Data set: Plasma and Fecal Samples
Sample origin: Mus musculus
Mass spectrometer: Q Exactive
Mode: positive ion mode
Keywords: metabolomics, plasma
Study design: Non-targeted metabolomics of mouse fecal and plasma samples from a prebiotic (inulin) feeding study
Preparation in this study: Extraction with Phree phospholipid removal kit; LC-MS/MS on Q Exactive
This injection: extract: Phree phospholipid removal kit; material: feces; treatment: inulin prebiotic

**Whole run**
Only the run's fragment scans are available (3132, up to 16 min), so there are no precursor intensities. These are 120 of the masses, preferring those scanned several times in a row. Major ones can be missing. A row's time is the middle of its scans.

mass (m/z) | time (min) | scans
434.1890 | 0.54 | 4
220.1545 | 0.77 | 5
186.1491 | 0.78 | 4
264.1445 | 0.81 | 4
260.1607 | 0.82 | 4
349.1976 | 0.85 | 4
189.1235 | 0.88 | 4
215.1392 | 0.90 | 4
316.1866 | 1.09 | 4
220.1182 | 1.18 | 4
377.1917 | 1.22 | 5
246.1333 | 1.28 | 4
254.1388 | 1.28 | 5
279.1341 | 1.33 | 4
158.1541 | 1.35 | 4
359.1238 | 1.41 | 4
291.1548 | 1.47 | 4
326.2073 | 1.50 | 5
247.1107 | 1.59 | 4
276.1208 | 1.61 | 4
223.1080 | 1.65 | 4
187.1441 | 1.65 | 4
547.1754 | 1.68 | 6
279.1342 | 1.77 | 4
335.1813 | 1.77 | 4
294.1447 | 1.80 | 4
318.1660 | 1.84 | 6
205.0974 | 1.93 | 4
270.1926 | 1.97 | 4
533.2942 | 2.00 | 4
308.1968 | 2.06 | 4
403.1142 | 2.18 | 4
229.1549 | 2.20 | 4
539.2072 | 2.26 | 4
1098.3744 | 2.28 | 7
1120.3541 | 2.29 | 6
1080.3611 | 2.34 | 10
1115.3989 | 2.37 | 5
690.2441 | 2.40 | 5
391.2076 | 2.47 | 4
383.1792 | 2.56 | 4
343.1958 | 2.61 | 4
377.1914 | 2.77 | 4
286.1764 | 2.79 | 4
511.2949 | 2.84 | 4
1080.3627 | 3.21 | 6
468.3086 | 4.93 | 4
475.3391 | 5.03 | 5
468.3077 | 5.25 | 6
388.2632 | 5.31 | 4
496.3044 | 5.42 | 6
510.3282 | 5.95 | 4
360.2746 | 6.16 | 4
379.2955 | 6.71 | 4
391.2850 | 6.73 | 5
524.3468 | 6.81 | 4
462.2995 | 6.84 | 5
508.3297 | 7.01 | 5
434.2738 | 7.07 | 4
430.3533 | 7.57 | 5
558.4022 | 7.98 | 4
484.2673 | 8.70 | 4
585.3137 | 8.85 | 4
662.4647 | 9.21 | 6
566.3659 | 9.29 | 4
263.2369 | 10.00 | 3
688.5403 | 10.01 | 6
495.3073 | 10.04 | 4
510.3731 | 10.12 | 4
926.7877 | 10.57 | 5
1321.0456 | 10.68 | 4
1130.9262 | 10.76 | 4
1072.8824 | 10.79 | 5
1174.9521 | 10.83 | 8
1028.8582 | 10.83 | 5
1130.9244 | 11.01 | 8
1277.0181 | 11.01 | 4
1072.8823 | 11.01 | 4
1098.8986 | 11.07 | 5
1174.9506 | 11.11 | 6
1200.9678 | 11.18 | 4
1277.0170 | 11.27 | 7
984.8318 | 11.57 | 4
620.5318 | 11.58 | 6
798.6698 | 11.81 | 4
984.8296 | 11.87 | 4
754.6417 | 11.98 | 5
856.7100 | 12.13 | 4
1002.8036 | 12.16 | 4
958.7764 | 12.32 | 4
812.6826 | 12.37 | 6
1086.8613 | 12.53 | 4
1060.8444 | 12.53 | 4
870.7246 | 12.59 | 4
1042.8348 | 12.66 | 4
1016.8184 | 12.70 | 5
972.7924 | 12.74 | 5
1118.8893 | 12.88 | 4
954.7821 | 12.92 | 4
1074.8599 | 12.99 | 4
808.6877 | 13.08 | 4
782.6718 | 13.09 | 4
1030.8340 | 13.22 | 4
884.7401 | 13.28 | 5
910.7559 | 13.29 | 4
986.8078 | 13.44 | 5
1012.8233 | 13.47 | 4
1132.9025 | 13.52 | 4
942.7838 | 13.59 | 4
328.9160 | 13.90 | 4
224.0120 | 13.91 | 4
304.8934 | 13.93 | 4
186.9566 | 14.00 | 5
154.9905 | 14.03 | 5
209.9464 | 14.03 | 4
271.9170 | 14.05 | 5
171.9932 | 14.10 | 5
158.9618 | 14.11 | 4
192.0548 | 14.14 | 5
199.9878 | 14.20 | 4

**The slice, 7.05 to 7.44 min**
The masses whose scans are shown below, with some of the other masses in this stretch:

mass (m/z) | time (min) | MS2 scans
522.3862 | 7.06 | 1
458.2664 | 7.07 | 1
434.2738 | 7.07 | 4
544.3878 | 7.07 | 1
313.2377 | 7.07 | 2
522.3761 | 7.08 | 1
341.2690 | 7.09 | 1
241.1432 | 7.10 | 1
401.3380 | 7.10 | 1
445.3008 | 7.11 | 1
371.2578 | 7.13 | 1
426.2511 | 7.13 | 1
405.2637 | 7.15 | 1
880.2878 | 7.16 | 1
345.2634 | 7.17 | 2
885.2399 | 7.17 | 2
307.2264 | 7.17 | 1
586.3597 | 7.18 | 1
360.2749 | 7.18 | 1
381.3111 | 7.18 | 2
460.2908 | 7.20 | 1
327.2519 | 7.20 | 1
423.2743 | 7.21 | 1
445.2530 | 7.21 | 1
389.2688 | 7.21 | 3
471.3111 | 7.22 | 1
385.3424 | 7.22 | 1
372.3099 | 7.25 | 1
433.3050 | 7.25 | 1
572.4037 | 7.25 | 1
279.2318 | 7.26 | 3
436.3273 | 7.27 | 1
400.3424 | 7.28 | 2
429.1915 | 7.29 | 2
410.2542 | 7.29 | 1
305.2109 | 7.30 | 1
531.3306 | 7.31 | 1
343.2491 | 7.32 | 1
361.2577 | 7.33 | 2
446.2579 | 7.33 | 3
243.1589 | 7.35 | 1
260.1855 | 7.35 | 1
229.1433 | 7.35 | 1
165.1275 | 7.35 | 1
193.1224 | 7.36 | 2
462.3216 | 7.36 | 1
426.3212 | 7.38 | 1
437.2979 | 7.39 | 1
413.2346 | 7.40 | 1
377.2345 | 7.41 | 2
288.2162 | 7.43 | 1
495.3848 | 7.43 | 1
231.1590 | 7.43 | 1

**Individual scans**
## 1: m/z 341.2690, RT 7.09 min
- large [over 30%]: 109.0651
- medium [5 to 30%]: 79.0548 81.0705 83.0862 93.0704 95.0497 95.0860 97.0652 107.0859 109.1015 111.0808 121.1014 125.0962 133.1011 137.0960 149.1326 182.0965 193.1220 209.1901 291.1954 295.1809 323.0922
Composition C20H37O4+; not identified further.
Peak formulas, by exact mass: 209.1901 C14H25O+; 149.1326 C11H17+; 137.0960 C9H13O+; 133.1011 C10H13+; 125.0962 C8H13O+; 121.1014 C9H13+; 111.0808 C7H11O+; 109.1015 C8H13+; 109.0651 C7H9O+; 107.0859 C8H11+; 97.0652 C6H9O+; 95.0860 C7H11+; 95.0497 C6H7O+; 93.0704 C7H9+; 83.0862 C6H11+; 81.0705 C6H9+; 79.0548 C6H7+

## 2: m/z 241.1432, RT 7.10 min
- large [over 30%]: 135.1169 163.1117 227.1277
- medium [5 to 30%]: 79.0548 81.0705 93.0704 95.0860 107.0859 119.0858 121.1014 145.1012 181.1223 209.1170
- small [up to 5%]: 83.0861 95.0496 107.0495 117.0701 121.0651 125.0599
Ion C13H21O4+, likely [M+H]+ of C13H20O4; structure open.
Peak formulas, by exact mass: 227.1277 C12H19O4+; 209.1170 C12H17O3+; 181.1223 C11H17O2+; 163.1117 C11H15O+; 145.1012 C11H13+; 135.1169 C10H15+; 121.1014 C9H13+; 119.0858 C9H11+; 107.0859 C8H11+; 95.0860 C7H11+; 93.0704 C7H9+; 81.0705 C6H9+; 79.0548 C6H7+

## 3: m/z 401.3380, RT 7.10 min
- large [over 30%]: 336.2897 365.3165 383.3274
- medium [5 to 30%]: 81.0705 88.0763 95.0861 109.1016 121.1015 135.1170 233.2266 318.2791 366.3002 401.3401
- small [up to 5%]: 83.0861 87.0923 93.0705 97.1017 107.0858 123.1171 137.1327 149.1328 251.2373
Composition C22H45N2O4+; not identified further.
Peak formulas, by exact mass: 401.3401 C22H45N2O4+ precursor; 383.3274 C22H43N2O3+; 366.3002 C22H40NO3+; 365.3165 C22H41N2O2+; 336.2897 C21H38NO2+; 318.2791 C21H36NO+; 135.1170 C10H15+; 123.1171 C9H15+; 121.1015 C9H13+; 109.1016 C8H13+; 97.1017 C7H13+; 95.0861 C7H11+; 88.0763 C4H10NO+; 83.0861 C6H11+; 81.0705 C6H9+

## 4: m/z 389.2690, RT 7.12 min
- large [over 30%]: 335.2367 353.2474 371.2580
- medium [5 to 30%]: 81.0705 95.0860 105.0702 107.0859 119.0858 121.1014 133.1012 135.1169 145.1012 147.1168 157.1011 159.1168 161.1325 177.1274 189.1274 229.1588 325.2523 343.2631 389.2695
Composition C24H37O4+; not identified further.
Peak formulas, by exact mass: 389.2695 C24H37O4+ precursor; 371.2580 C24H35O3+; 353.2474 C24H33O2+; 343.2631 C23H35O2+; 335.2367 C24H31O+; 325.2523 C23H33O+; 229.1588 C16H21O+; 189.1274 C13H17O+; 177.1274 C12H17O+; 161.1325 C12H17+; 159.1168 C12H15+; 157.1011 C12H13+; 147.1168 C11H15+; 145.1012 C11H13+; 135.1169 C10H15+; 133.1012 C10H13+; 121.1014 C9H13+; 119.0858 C9H11+; 107.0859 C8H11+; 105.0702 C8H9+; 95.0860 C7H11+; 81.0705 C6H9+

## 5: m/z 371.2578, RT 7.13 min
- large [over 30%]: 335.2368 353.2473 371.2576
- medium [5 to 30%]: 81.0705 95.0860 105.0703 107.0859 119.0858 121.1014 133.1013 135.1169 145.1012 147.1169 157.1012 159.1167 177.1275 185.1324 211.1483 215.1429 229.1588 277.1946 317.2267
Composition C24H35O3+; not identified further. Likely class: Steroids and steroid derivatives.
Peak formulas, by exact mass: 371.2576 C24H35O3+ precursor; 353.2473 C24H33O2+; 335.2368 C24H31O+; 317.2267 C24H29+; 277.1946 C21H25+; 229.1588 C16H21O+; 215.1429 C15H19O+; 211.1483 C16H19+; 185.1324 C14H17+; 177.1275 C12H17O+; 159.1167 C12H15+; 157.1012 C12H13+; 147.1169 C11H15+; 145.1012 C11H13+; 135.1169 C10H15+; 133.1013 C10H13+; 121.1014 C9H13+; 119.0858 C9H11+; 107.0859 C8H11+; 105.0703 C8H9+; 95.0860 C7H11+; 81.0705 C6H9+

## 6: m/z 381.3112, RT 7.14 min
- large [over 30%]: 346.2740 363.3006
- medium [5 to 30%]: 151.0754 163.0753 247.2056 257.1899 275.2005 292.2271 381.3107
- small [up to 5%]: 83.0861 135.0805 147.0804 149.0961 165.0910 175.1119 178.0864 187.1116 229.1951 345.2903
Composition C22H41N2O3+; not identified further.
Peak formulas, by exact mass: 381.3107 C22H41N2O3+ precursor; 363.3006 C22H39N2O2+; 346.2740 C22H36NO2+; 292.2271 C18H30NO2+; 247.2056 C17H27O+; 163.0753 C10H11O2+; 151.0754 C9H11O2+

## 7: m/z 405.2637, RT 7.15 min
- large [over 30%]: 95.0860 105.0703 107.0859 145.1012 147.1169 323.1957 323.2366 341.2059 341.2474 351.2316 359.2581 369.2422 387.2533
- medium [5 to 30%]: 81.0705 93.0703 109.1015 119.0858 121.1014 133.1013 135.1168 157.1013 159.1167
Composition C24H37O5+; not identified further. Likely class: Steroids and steroid derivatives.
Peak formulas, by exact mass: 387.2533 C24H35O4+; 369.2422 C24H33O3+; 359.2581 C23H35O3+; 351.2316 C24H31O2+; 341.2474 C23H33O2+; 323.2366 C23H31O+; 159.1167 C12H15+; 157.1013 C12H13+; 147.1169 C11H15+; 145.1012 C11H13+; 135.1168 C10H15+; 133.1013 C10H13+; 121.1014 C9H13+; 119.0858 C9H11+; 109.1015 C8H13+; 107.0859 C8H11+; 105.0703 C8H9+; 95.0860 C7H11+; 93.0703 C7H9+; 81.0705 C6H9+

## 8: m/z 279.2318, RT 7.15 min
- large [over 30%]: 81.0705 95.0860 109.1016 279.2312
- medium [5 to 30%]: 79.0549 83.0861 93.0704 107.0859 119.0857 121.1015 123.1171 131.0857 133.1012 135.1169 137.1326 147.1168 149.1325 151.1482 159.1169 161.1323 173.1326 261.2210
FA 18:3, C18H30O2, [M+H]+ (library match). Class: fatty acid.
Peak formulas, by exact mass: 279.2312 C18H31O2+ precursor; 261.2210 C18H29O+; 161.1323 C12H17+; 151.1482 C11H19+; 149.1325 C11H17+; 147.1168 C11H15+; 137.1326 C10H17+; 135.1169 C10H15+; 133.1012 C10H13+; 131.0857 C10H11+; 123.1171 C9H15+; 121.1015 C9H13+; 119.0857 C9H11+; 109.1016 C8H13+; 107.0859 C8H11+; 95.0860 C7H11+; 93.0704 C7H9+; 83.0861 C6H11+; 81.0705 C6H9+; 79.0549 C6H7+

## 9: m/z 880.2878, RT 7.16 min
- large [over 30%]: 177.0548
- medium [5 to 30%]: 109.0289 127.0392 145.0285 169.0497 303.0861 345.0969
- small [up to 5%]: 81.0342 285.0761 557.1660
[M+NH4]+ of C40H46O21; a weak lead is COc1cc(C=CC(=O)OCC2OC(COC(C)=O)(OC3OC(COC(C)=O)C(O)C(OC(C)=O)C3OC(C)=O)C(OC(=O)C=Cc3ccc(O)c(OC)c3)C2O)ccc1O or something close to it. Likely class: Carboxylic acids and derivatives.
Peak formulas, by exact mass: 345.0969 C18H17O7+; 303.0861 C16H15O6+; 177.0548 C10H9O3+; 169.0497 C8H9O4+; 145.0285 C9H5O2+; 127.0392 C6H7O3+; 109.0289 C6H5O2+

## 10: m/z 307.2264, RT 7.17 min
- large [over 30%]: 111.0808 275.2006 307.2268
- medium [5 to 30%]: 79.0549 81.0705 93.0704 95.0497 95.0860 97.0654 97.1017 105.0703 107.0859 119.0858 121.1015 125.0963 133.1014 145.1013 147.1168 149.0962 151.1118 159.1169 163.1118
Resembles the [M+H-2H2O]+ spectrum of FA 18:2;O3 (m/z 293.2111); the precursor differs by +CH2. That gives C19H31O3+. The formula is firmer than the structure.
Peak formulas, by exact mass: 307.2268 C19H31O3+ precursor; 275.2006 C18H27O2+; 163.1118 C11H15O+; 159.1169 C12H15+; 151.1118 C10H15O+; 149.0962 C10H13O+; 147.1168 C11H15+; 145.1013 C11H13+; 133.1014 C10H13+; 125.0963 C8H13O+; 121.1015 C9H13+; 119.0858 C9H11+; 111.0808 C7H11O+; 107.0859 C8H11+; 105.0703 C8H9+; 97.1017 C7H13+; 97.0654 C6H9O+; 95.0860 C7H11+; 95.0497 C6H7O+; 93.0704 C7H9+; 81.0705 C6H9+; 79.0549 C6H7+

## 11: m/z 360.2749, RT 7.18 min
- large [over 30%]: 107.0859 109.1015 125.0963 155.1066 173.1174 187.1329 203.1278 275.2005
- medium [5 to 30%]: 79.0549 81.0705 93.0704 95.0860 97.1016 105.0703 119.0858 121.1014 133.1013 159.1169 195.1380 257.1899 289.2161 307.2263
Composition C19H38NO5+; not identified further. Likely class: Fatty Acyls.
Peak formulas, by exact mass: 307.2263 C19H31O3+; 289.2161 C19H29O2+; 275.2005 C18H27O2+; 257.1899 C18H25O+; 203.1278 C10H19O4+; 195.1380 C12H19O2+; 187.1329 C10H19O3+; 173.1174 C9H17O3+; 159.1169 C12H15+; 155.1066 C9H15O2+; 133.1013 C10H13+; 125.0963 C8H13O+; 121.1014 C9H13+; 119.0858 C9H11+; 109.1015 C8H13+; 107.0859 C8H11+; 105.0703 C8H9+; 97.1016 C7H13+; 95.0860 C7H11+; 93.0704 C7H9+; 81.0705 C6H9+; 79.0549 C6H7+

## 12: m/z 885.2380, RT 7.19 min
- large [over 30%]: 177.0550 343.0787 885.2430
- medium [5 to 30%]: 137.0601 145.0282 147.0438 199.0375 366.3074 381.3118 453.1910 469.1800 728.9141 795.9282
Comes out with scan 9, and together they fit one molecule, C40H46O21, as [M+NH4]+ there and [M+Na]+ here. [M+Na]+ of C40H46O21; a weak lead is COc1cc(C=CC(=O)OCC2OC(COC(C)=O)(OC3OC(COC(C)=O)C(O)C(OC(C)=O)C3OC(C)=O)C(OC(=O)C=Cc3ccc(O)c(OC)c3)C2O)ccc1O or something close to it. A better scan would help confirm this.
Peak formulas, by exact mass: 885.2430 C40H46NaO21+ precursor; 343.0787 C16H16NaO7+; 199.0375 C10H8NaO3+; 177.0550 C10H9O3+; 147.0438 C9H7O2+; 145.0282 C9H5O2+; 137.0601 C8H9O2+

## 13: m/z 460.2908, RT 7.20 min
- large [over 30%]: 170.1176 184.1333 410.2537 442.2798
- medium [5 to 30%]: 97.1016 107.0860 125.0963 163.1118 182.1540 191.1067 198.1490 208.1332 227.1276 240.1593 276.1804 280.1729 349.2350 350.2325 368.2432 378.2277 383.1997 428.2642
Ion C23H42NO8+; neutral C23H41NO8, RDBE 4; structure open.
Peak formulas, by exact mass: 442.2798 C23H40NO7+; 428.2642 C22H38NO7+; 410.2537 C22H36NO6+; 378.2277 C21H32NO5+; 368.2432 C20H34NO5+; 350.2325 C20H32NO4+; 276.1804 C13H26NO5+; 240.1593 C13H22NO3+; 227.1276 C12H19O4+; 208.1332 C12H18NO2+; 198.1490 C11H20NO2+; 191.1067 C12H15O2+; 184.1333 C10H18NO2+; 182.1540 C11H20NO+; 170.1176 C9H16NO2+; 163.1118 C11H15O+; 125.0963 C8H13O+; 107.0860 C8H11+; 97.1016 C7H13+

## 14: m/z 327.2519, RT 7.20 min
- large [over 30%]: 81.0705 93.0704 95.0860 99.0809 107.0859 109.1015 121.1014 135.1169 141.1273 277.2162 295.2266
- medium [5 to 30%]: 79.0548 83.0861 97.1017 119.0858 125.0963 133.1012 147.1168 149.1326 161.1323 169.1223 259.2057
Composition C19H35O4+; not identified further.
Peak formulas, by exact mass: 295.2266 C18H31O3+; 277.2162 C18H29O2+; 259.2057 C18H27O+; 169.1223 C10H17O2+; 161.1323 C12H17+; 149.1326 C11H17+; 147.1168 C11H15+; 141.1273 C9H17O+; 135.1169 C10H15+; 133.1012 C10H13+; 125.0963 C8H13O+; 121.1014 C9H13+; 119.0858 C9H11+; 109.1015 C8H13+; 107.0859 C8H11+; 99.0809 C6H11O+; 97.1017 C7H13+; 95.0860 C7H11+; 93.0704 C7H9+; 83.0861 C6H11+; 81.0705 C6H9+; 79.0548 C6H7+

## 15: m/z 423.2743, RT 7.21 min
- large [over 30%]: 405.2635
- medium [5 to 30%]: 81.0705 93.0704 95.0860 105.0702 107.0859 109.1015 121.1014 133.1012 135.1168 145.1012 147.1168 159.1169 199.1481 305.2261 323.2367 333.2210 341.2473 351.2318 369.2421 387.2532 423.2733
Ion C24H39O6+, likely [M+H]+ of C24H38O6; structure open.
Peak formulas, by exact mass: 423.2733 C24H39O6+ precursor; 405.2635 C24H37O5+; 387.2532 C24H35O4+; 369.2421 C24H33O3+; 351.2318 C24H31O2+; 341.2473 C23H33O2+; 333.2210 C24H29O+; 323.2367 C23H31O+; 305.2261 C23H29+; 199.1481 C15H19+; 159.1169 C12H15+; 147.1168 C11H15+; 145.1012 C11H13+; 135.1168 C10H15+; 133.1012 C10H13+; 121.1014 C9H13+; 109.1015 C8H13+; 107.0859 C8H11+; 105.0702 C8H9+; 95.0860 C7H11+; 93.0704 C7H9+; 81.0705 C6H9+

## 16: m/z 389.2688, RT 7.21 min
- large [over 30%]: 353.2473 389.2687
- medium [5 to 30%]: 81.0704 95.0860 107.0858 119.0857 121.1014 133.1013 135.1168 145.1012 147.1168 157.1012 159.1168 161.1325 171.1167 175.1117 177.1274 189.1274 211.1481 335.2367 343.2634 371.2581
Composition C24H37O4+; not identified further. Likely class: Steroids and steroid derivatives.
Peak formulas, by exact mass: 389.2687 C24H37O4+ precursor; 371.2581 C24H35O3+; 353.2473 C24H33O2+; 343.2634 C23H35O2+; 335.2367 C24H31O+; 211.1481 C16H19+; 189.1274 C13H17O+; 177.1274 C12H17O+; 175.1117 C12H15O+; 171.1167 C13H15+; 161.1325 C12H17+; 159.1168 C12H15+; 157.1012 C12H13+; 147.1168 C11H15+; 145.1012 C11H13+; 135.1168 C10H15+; 133.1013 C10H13+; 121.1014 C9H13+; 119.0857 C9H11+; 107.0858 C8H11+; 95.0860 C7H11+; 81.0704 C6H9+

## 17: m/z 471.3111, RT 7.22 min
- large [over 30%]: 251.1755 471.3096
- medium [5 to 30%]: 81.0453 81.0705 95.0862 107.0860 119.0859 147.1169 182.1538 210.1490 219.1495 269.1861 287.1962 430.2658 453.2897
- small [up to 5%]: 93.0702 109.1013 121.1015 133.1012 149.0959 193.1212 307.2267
Fragments with one fitting formula: 147.1169 C11H15+, 133.1012 C10H13+, 121.1015 C9H13+, 119.0859 C9H11+, 109.1013 C8H13+, 107.0860 C8H11+, 95.0862 C7H11+, 93.0702 C7H9+, 81.0705 C6H9+, 81.0453 C4H5N2+. No confident formula. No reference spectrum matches.

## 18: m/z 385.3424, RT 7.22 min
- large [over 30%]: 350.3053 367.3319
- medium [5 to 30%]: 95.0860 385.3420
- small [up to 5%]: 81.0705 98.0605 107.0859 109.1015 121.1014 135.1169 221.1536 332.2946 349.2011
Ion C22H45N2O3+, likely [M+H]+ of C22H44N2O3; structure open.
Peak formulas, by exact mass: 385.3420 C22H45N2O3+ precursor; 367.3319 C22H43N2O2+; 350.3053 C22H40NO2+; 95.0860 C7H11+

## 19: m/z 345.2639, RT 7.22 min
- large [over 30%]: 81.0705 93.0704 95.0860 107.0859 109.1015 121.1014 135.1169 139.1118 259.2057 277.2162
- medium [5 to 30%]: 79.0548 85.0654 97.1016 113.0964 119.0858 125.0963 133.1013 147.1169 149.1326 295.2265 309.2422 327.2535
A weak lead: FA 18:1;O3 methyl ester, C19H36O5, [M+H]+.
Peak formulas, by exact mass: 327.2535 C19H35O4+; 309.2422 C19H33O3+; 295.2265 C18H31O3+; 277.2162 C18H29O2+; 259.2057 C18H27O+; 149.1326 C11H17+; 147.1169 C11H15+; 139.1118 C9H15O+; 135.1169 C10H15+; 133.1013 C10H13+; 125.0963 C8H13O+; 121.1014 C9H13+; 119.0858 C9H11+; 113.0964 C7H13O+; 109.1015 C8H13+; 107.0859 C8H11+; 97.1016 C7H13+; 95.0860 C7H11+; 93.0704 C7H9+; 85.0654 C5H9O+; 81.0705 C6H9+; 79.0548 C6H7+

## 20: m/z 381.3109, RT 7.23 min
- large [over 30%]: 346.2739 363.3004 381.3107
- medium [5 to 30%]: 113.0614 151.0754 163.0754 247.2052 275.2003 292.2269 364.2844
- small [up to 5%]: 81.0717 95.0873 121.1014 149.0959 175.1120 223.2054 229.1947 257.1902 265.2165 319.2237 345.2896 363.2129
Composition C22H41N2O3+; not identified further.
Peak formulas, by exact mass: 381.3107 C22H41N2O3+ precursor; 364.2844 C22H38NO3+; 363.3004 C22H39N2O2+; 346.2739 C22H36NO2+; 345.2896 C22H37N2O+; 292.2269 C18H30NO2+; 265.2165 C17H29O2+; 247.2052 C17H27O+; 223.2054 C15H27O+; 163.0754 C10H11O2+; 151.0754 C9H11O2+; 121.1014 C9H13+

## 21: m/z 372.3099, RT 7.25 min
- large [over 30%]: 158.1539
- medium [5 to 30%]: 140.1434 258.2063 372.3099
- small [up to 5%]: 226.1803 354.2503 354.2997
Composition C21H42NO4+; not identified further.
Peak formulas, by exact mass: 372.3099 C21H42NO4+ precursor; 258.2063 C14H28NO3+; 226.1803 C13H24NO2+; 158.1539 C9H20NO+; 140.1434 C9H18N+

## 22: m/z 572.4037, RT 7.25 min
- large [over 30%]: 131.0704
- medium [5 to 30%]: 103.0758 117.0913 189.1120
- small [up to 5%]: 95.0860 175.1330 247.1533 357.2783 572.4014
Ion C27H58NO11+, likely [M+NH4]+ of C27H54O11; structure open. Likely class: Organooxygen compounds.
Possible structures for C27H54O11 [M+NH4]+ (probability): 0.21 CC(O)COC(C)COC(C)COC(C)COC(C)COC(C)COC(C)COC(C)COC(C)C(=O)O (in silico); 0.06 CC(O)COC(C)COC(C)COC(C)C(=O)OC(C)COC(C)COC(C)COC(C)COC(C)CO; 0.04 CC(O)COC(C)COC(C)COC(C)COC(C)COC(C)COC(C)COC(C)COCCC(=O)O; 0.69 not listed
Peak formulas, by exact mass: 572.4014 C27H58NO11+ precursor; 189.1120 C9H17O4+; 131.0704 C6H11O3+; 117.0913 C6H13O2+; 103.0758 C5H11O2+

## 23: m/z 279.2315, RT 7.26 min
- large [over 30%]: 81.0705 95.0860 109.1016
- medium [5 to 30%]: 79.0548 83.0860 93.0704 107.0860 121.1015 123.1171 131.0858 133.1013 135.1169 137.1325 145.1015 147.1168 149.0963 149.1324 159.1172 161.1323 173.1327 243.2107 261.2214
Composition C18H31O2+; not identified further.
Peak formulas, by exact mass: 261.2214 C18H29O+; 243.2107 C18H27+; 161.1323 C12H17+; 149.1324 C11H17+; 149.0963 C10H13O+; 147.1168 C11H15+; 145.1015 C11H13+; 137.1325 C10H17+; 135.1169 C10H15+; 133.1013 C10H13+; 131.0858 C10H11+; 123.1171 C9H15+; 121.1015 C9H13+; 109.1016 C8H13+; 107.0860 C8H11+; 95.0860 C7H11+; 93.0704 C7H9+; 83.0860 C6H11+; 81.0705 C6H9+; 79.0548 C6H7+

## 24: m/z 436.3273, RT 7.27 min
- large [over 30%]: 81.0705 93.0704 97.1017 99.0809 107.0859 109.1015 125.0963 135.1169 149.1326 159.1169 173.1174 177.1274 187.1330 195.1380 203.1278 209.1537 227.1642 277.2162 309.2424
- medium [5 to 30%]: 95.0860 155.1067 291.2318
Ion C22H46NO7+, likely [M+NH4]+ of C22H42O7; structure open.
Peak formulas, by exact mass: 309.2424 C19H33O3+; 291.2318 C19H31O2+; 227.1642 C13H23O3+; 209.1537 C13H21O2+; 203.1278 C10H19O4+; 195.1380 C12H19O2+; 187.1330 C10H19O3+; 177.1274 C12H17O+; 173.1174 C9H17O3+; 159.1169 C12H15+; 155.1067 C9H15O2+; 149.1326 C11H17+; 135.1169 C10H15+; 125.0963 C8H13O+; 109.1015 C8H13+; 107.0859 C8H11+; 99.0809 C6H11O+; 97.1017 C7H13+; 95.0860 C7H11+; 93.0704 C7H9+; 81.0705 C6H9+

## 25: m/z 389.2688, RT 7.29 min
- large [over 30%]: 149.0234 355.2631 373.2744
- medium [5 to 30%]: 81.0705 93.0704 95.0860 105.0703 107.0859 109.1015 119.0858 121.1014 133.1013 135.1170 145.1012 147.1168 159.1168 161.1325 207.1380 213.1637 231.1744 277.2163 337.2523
Composition C24H37O4+; not identified further. Likely class: Steroids and steroid derivatives.
Peak formulas, by exact mass: 277.2163 C18H29O2+; 231.1744 C16H23O+; 213.1637 C16H21+; 207.1380 C13H19O2+; 161.1325 C12H17+; 159.1168 C12H15+; 149.0234 C8H5O3+; 147.1168 C11H15+; 145.1012 C11H13+; 135.1170 C10H15+; 133.1013 C10H13+; 121.1014 C9H13+; 119.0858 C9H11+; 109.1015 C8H13+; 107.0859 C8H11+; 105.0703 C8H9+; 95.0860 C7H11+; 93.0704 C7H9+; 81.0705 C6H9+

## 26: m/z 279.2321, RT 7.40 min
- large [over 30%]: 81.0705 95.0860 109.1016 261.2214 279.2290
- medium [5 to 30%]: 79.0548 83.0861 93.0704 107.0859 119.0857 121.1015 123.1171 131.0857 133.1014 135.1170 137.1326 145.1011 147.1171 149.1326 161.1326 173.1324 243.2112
FA 18:3, C18H30O2, [M+H]+ (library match).
Peak formulas, by exact mass: 279.2290 C18H31O2+ precursor; 261.2214 C18H29O+; 243.2112 C18H27+; 161.1326 C12H17+; 149.1326 C11H17+; 147.1171 C11H15+; 145.1011 C11H13+; 137.1326 C10H17+; 135.1170 C10H15+; 133.1014 C10H13+; 131.0857 C10H11+; 123.1171 C9H15+; 121.1015 C9H13+; 119.0857 C9H11+; 109.1016 C8H13+; 107.0859 C8H11+; 95.0860 C7H11+; 93.0704 C7H9+; 83.0861 C6H11+; 81.0705 C6H9+; 79.0548 C6H7+

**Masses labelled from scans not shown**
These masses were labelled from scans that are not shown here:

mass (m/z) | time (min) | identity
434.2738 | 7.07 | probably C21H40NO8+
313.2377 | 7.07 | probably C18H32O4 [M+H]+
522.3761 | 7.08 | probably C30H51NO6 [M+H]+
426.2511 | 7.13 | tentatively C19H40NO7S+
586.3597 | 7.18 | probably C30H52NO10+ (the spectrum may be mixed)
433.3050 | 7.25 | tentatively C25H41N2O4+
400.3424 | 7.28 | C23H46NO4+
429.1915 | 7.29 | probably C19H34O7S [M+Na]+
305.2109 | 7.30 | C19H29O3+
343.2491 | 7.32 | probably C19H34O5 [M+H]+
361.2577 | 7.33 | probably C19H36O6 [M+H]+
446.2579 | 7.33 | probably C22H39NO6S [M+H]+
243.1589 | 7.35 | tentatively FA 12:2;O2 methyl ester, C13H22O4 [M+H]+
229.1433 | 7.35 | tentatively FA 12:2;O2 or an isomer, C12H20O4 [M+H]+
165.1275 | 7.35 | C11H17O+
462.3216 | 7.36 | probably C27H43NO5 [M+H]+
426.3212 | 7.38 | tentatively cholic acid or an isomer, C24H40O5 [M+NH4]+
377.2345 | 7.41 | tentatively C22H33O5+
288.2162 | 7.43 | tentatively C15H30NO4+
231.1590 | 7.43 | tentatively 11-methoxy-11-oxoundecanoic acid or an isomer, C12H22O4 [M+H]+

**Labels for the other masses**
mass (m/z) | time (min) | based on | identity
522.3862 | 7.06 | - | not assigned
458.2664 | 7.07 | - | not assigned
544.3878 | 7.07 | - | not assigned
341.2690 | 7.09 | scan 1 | C20H37O4+
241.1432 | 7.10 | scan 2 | probably C13H20O4 [M+H]+
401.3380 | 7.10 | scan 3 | C22H45N2O4+
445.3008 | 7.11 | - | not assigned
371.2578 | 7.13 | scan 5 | C24H35O3+
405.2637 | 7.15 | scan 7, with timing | probably [M+H-H2O]+ of the molecule that gives 423.2743 (C24H38O6)
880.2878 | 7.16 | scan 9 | tentatively COc1cc(C=CC(=O)OCC2OC(COC(C)=O)(OC3OC(COC(C)=O)C(O)C(OC(C)=O)C3OC(C)=O)C(OC(=O)C=Cc3ccc(O)c(OC)c3)C2O)ccc1O or an isomer, C40H46O21 [M+NH4]+
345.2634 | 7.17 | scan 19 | tentatively FA 18:1;O3 methyl ester, C19H36O5 [M+H]+
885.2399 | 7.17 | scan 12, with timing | probably [M+Na]+ of the molecule that gives 880.2878 (C40H46O21)
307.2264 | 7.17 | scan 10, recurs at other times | C19H31O3+ (perhaps background, or a peak's tail)
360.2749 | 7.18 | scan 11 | C19H38NO5+
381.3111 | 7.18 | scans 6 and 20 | C22H41N2O3+
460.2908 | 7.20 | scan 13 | C23H42NO8+
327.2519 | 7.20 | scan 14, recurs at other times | C19H35O4+ (perhaps background, or a peak's tail)
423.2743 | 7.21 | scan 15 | probably C24H38O6 [M+H]+
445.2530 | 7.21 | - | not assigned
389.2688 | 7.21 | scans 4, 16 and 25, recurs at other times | C24H37O4+ (perhaps background, or a peak's tail)
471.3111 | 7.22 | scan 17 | not assigned
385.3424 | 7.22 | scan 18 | probably C22H44N2O3 [M+H]+
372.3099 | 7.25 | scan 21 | C21H42NO4+
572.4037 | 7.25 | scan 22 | probably C27H54O11 [M+NH4]+
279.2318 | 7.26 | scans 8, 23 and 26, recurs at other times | putatively FA 18:3, C18H30O2 [M+H]+ (perhaps background, or a peak's tail)
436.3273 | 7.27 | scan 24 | probably C22H42O7 [M+NH4]+
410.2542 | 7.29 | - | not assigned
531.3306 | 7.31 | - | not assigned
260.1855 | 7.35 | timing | probably [M+NH4]+ of the molecule that gives 243.1589 (tentatively FA 12:2;O2 methyl ester)
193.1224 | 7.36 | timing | probably [M+H-2H2O]+ of the molecule that gives 229.1433 (tentatively FA 12:2;O2 or an isomer)
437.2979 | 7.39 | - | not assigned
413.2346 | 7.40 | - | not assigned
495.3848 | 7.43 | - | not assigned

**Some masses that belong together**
- At 7.16 min, 2 masses probably come from one molecule, tentatively COc1cc(C=CC(=O)OCC2OC(COC(C)=O)(OC3OC(COC(C)=O)C(O)C(OC(C)=O)C3OC(C)=O)C(OC(=O)C=Cc3ccc(O)c(OC)c3)C2O)ccc1O or an isomer (C40H46O21): 880.2878 [M+NH4]+ and 885.2399 [M+Na]+.
- At 7.21 min, 2 masses probably come from one molecule, C24H38O6: 423.2743 [M+H]+ and 405.2637 [M+H-H2O]+.
- At 7.35 min, 2 masses probably come from one molecule, tentatively FA 12:2;O2 methyl ester (C13H22O4): 243.1589 [M+H]+ and 260.1855 [M+NH4]+.
- At 7.35 min, 2 masses probably come from one molecule, tentatively FA 12:2;O2 or an isomer (C12H20O4): 229.1433 [M+H]+ and 193.1224 [M+H-2H2O]+.